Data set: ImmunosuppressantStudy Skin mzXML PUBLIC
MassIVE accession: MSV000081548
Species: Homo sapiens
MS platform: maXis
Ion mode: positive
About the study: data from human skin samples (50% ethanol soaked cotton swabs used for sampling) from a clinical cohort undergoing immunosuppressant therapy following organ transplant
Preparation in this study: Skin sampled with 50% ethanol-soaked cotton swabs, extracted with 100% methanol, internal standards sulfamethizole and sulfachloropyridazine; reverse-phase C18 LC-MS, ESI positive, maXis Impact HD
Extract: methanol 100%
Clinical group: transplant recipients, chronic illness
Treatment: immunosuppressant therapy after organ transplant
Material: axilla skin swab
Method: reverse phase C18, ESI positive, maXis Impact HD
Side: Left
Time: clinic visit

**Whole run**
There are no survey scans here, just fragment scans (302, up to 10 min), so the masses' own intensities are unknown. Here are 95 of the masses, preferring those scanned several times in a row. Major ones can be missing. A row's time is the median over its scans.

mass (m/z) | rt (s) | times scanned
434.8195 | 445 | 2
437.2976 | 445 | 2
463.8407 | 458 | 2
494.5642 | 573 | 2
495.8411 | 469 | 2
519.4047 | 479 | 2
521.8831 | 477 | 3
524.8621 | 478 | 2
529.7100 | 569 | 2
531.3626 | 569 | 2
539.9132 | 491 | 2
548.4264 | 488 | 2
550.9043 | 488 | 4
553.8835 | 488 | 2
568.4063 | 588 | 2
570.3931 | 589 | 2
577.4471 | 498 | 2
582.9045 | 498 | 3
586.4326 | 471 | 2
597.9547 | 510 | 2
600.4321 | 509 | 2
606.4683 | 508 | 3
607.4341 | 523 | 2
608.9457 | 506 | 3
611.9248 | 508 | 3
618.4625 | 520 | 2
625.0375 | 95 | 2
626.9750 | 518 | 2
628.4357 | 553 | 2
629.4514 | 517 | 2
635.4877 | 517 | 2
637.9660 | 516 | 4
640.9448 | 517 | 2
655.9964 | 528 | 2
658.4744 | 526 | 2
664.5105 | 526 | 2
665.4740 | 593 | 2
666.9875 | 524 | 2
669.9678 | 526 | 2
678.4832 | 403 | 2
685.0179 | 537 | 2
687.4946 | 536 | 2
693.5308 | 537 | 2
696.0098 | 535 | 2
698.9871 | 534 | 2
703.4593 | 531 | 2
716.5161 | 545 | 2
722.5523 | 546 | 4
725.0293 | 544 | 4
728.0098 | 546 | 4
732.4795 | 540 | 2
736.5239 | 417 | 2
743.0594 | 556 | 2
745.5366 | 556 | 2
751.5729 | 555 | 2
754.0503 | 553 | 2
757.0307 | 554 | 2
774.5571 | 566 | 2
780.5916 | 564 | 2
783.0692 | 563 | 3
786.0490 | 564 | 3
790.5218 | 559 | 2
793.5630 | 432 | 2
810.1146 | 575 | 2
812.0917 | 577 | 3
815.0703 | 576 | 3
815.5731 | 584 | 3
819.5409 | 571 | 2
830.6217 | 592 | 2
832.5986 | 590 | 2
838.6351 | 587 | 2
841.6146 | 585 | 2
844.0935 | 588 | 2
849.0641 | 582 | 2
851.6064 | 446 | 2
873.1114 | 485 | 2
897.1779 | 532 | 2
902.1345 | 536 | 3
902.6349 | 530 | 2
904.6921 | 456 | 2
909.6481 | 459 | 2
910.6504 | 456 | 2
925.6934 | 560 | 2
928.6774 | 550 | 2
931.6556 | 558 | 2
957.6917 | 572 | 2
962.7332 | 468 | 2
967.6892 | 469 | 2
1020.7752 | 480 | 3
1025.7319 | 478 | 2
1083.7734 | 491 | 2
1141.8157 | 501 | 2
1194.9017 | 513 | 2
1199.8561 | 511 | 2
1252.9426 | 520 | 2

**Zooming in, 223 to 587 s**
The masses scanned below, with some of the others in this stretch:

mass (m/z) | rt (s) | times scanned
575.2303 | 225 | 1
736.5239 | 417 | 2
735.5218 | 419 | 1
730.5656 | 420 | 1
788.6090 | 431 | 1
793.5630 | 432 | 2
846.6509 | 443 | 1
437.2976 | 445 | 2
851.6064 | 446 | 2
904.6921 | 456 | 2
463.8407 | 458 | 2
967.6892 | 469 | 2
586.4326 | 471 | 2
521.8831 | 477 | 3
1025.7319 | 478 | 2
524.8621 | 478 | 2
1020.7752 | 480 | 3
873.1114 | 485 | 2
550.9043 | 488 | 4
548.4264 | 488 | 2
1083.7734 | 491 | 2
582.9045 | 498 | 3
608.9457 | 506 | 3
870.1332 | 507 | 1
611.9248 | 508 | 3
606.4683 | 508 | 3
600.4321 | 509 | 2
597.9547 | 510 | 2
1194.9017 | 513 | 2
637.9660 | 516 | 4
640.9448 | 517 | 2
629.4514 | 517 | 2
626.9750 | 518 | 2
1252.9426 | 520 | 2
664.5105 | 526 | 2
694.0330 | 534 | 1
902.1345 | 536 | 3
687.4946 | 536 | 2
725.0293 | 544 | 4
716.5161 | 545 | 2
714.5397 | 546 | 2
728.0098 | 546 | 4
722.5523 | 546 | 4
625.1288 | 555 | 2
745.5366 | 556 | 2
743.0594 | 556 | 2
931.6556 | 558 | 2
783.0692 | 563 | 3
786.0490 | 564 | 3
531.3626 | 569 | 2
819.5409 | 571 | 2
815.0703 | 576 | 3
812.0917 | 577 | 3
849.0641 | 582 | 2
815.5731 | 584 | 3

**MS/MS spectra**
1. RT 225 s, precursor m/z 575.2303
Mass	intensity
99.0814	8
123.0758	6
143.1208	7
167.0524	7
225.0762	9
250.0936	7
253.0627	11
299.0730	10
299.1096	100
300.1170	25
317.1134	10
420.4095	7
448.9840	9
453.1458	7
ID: [2M+Na]+ of C12H20O7; best candidate, uncertain: Triethyl citrate, CCOC(=O)CC(O)(CC(=O)OCC)C(=O)OCC. Another ion of the same compound would help confirm this.
Fragment ions:
- 99.0814 = C6H11O+
- 225.0762 = C11H13O5+
- 299.0730 = C11H16NaO8+
- 299.1096 = C12H20NaO7+

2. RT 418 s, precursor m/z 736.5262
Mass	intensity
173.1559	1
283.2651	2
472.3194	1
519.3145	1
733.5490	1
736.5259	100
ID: Best ion formula, uncertain: C42H75NO7P+. This scan alone may not settle the call.

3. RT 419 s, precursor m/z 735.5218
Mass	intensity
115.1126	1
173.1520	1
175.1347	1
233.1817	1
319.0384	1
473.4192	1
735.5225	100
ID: Best ion formula, uncertain: C37H76NaO12+. Another ion of the same compound would help confirm this.

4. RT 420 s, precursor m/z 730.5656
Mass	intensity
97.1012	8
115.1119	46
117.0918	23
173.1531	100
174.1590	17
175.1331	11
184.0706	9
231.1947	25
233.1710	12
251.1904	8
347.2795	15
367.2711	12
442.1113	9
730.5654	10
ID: Likely formula C37H76O12 ([M+NH4]+, ion C37H80NO12+). Likely class: Organooxygen compounds.
Fragment ions:
- 97.1012 = C7H13+
- 115.1119 = C7H15O+
- 117.0918 = C6H13O2+
- 231.1947 = C13H27O3+
- 347.2795 = C19H39O5+
- 367.2711 = C18H39O7+
- 730.5654 = C37H80NO12+ (precursor)
Structure candidates for C37H76O12 [M+NH4]+, most likely first:
- CCCCOCC(C)OCC(C)OCC(C)OCC(C)OCC(C)OCC(C)OCC(C)OCC(C)OCC(C)OCC(C)OCC(C)O (0.23)
- CCCCOC(C)COC(C)COC(C)COC(C)COC(C)COC(C)COC(C)COC(C)COC(C)COC(C)COC(C)CO (0.10)
- none of these (0.67)

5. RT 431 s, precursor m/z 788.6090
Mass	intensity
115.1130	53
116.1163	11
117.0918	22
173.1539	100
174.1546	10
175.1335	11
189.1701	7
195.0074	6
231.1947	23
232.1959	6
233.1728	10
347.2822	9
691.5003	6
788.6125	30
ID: Likely formula C40H82O13 ([M+NH4]+, ion C40H86NO13+). Likely class: Organooxygen compounds.
Fragment ions:
- 117.0918 = C6H13O2+
- 231.1947 = C13H27O3+
- 788.6125 = C40H86NO13+ (precursor)
Structure candidates for C40H82O13 [M+NH4]+, most likely first:
- CCCCOCC(C)OCC(C)OCC(C)OCC(C)OCC(C)OCC(C)OCC(C)OCC(C)OCC(C)OCC(C)OCC(C)OCC(C)O (0.49)
- CCCCOC(C)COC(C)COC(C)COC(C)COC(C)COC(C)COC(C)COC(C)COC(C)COC(C)COC(C)COC(C)CO (0.15)
- none of these (0.36)

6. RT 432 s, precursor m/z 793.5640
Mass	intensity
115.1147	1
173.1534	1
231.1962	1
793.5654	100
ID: Comes out with scan 5, and together they fit one molecule, C40H82O13, as [M+NH4]+ there and [M+Na]+ here. So this ion is probably C40H82NaO13+.
Fragment ions:
- 231.1962 = C13H27O3+
- 793.5654 = C40H82NaO13+ (precursor)

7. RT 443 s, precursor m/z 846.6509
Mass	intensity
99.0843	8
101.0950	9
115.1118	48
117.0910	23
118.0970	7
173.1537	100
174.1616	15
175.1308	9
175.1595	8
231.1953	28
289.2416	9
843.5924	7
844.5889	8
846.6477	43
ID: Best ion formula, uncertain: C43H92NO14+. Likely class: Organooxygen compounds.
Fragment ions:
- 115.1118 = C7H15O+
- 117.0910 = C6H13O2+
- 231.1953 = C13H27O3+
- 846.6477 = C43H92NO14+ (precursor)
Structure candidates for C43H88O14 [M+NH4]+, most likely first:
- CCCCOC(C)COC(C)COC(C)COC(C)COC(C)COC(C)COC(C)COC(C)COC(C)COC(C)COC(C)COC(C)COC(C)CO (0.26)
- CCCCOCC(C)OCC(C)OCC(C)OCC(C)OCC(C)OCC(C)OCC(C)OCC(C)OCC(C)OCC(C)OCC(C)OCC(C)OCC(C)O (in silico) (0.09)
- none of these (0.65)

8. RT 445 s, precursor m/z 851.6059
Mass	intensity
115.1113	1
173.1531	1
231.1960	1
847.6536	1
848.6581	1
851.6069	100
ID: Best ion formula, uncertain: C43H88NaO14+. Likely class: Organooxygen compounds. Another ion of the same compound would help confirm this.
Fragment ions:
- 115.1113 = C7H15O+
- 231.1960 = C13H27O3+
- 851.6069 = C43H88NaO14+ (precursor)

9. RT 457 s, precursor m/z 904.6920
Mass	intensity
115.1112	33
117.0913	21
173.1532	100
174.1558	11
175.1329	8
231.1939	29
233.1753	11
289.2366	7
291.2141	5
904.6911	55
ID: Best ion formula, uncertain: C46H98NO15+.
Fragment ions:
- 115.1112 = C7H15O+
- 117.0913 = C6H13O2+
- 233.1753 = C12H25O4+
- 289.2366 = C16H33O4+
- 904.6911 = C46H98NO15+ (precursor)
Structure candidates for C46H94O15 [M+NH4]+, most likely first:
- CCCCOCC(C)OCC(C)OCC(C)OCC(C)OCC(C)OCC(C)OCC(C)OCC(C)OCC(C)OCC(C)OCC(C)OCC(C)OCC(C)OCC(C)O (0.43)
- CCCCOC(C)COC(C)COC(C)COC(C)COC(C)COC(C)COC(C)COC(C)COC(C)COC(C)COC(C)COC(C)COC(C)COC(C)CO (0.09)
- none of these (0.48)

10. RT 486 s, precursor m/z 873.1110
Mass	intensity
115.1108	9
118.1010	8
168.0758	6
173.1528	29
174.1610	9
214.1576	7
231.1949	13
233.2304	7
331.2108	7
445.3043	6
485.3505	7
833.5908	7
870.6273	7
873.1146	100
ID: Unknown.

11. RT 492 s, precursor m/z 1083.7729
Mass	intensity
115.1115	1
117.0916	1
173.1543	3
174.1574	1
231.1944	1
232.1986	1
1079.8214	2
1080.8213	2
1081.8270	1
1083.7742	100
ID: Small ions: 117.0916 C6H13O2+.

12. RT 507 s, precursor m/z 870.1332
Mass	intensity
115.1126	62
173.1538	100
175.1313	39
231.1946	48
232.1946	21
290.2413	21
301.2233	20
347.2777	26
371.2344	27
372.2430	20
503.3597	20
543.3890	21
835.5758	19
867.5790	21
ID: Small ions: 115.1126 C7H15O+.

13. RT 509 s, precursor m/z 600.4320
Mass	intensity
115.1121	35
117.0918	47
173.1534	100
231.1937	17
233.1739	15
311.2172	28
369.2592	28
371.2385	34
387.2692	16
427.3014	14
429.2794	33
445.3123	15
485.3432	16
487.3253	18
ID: Small ions: 117.0918 C6H13O2+, 115.1121 C7H15O+.

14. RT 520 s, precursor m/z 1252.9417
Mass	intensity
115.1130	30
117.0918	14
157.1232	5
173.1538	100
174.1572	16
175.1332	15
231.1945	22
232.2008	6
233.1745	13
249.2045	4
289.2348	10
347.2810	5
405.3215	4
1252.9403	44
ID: Small ions: 157.1232 C9H17O2+, 117.0918 C6H13O2+.

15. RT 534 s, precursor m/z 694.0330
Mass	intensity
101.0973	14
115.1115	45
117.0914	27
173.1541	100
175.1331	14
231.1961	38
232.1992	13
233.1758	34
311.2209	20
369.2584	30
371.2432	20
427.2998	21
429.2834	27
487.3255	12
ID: Small ions: 117.0914 C6H13O2+.

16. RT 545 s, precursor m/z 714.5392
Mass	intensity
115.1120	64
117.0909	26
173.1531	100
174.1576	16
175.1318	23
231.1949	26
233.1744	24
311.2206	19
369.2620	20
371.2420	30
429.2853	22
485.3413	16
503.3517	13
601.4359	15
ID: Tentative formulas, best first: C40H77NO7P+ 0.25.

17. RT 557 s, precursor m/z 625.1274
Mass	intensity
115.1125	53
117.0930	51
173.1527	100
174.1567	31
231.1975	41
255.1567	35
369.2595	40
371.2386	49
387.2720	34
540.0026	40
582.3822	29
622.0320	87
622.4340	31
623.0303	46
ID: Small ions: 115.1125 C7H15O+.

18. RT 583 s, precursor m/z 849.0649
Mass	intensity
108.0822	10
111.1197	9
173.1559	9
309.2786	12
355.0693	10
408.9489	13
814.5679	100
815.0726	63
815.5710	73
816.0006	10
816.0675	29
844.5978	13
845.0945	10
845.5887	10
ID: Unknown.

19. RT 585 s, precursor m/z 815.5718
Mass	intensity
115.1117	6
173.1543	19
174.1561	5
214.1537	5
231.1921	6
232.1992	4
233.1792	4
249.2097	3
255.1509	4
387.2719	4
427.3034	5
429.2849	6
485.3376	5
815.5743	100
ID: Unassigned.

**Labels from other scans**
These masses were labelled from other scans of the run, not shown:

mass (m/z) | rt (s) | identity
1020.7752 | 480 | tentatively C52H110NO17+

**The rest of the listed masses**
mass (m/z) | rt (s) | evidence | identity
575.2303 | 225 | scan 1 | tentatively Triethyl citrate, C12H20O7 [2M+Na]+, usually a lab contaminant
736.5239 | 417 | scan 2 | tentatively C42H75NO7P+
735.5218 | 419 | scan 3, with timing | probably [M+Na]+ of the molecule that gives 730.5656 (C37H76O12)
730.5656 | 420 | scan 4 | probably C37H76O12 [M+NH4]+
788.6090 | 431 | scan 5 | probably C40H82O13 [M+NH4]+
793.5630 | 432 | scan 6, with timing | probably [M+Na]+ of the molecule that gives 788.6090 (C40H82O13)
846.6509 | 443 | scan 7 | tentatively C43H92NO14+
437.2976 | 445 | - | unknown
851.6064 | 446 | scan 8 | tentatively C43H88NaO14+
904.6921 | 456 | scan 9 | tentatively C46H98NO15+
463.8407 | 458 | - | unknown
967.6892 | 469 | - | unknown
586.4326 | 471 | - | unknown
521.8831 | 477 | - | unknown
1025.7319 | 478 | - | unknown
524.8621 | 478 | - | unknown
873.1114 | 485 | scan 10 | unknown
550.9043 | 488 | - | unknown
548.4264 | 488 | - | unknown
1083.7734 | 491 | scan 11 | unknown
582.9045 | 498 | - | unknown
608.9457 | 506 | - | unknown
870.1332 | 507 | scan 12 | unknown
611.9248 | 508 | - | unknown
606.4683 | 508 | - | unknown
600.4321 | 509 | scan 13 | unknown
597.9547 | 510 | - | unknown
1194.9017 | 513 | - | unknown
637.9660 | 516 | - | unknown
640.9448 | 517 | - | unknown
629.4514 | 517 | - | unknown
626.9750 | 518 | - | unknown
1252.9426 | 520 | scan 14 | unknown
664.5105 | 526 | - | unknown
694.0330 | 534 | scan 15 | unknown
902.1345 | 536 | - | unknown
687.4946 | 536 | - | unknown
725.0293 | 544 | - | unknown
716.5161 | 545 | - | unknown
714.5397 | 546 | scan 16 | unknown
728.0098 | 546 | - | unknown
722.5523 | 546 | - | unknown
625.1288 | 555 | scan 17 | unknown
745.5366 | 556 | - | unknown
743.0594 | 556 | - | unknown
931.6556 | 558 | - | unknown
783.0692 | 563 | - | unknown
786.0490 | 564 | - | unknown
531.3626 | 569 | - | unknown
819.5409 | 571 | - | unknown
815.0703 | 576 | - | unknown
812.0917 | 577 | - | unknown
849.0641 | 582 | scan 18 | unknown
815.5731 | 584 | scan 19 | unknown

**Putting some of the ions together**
- At 420 s, 2 masses probably come from one molecule, C37H76O12: 730.5656 [M+NH4]+ and 735.5218 [M+Na]+.
- At 431 s, 2 masses probably come from one molecule, C40H82O13: 788.6090 [M+NH4]+ and 793.5630 [M+Na]+.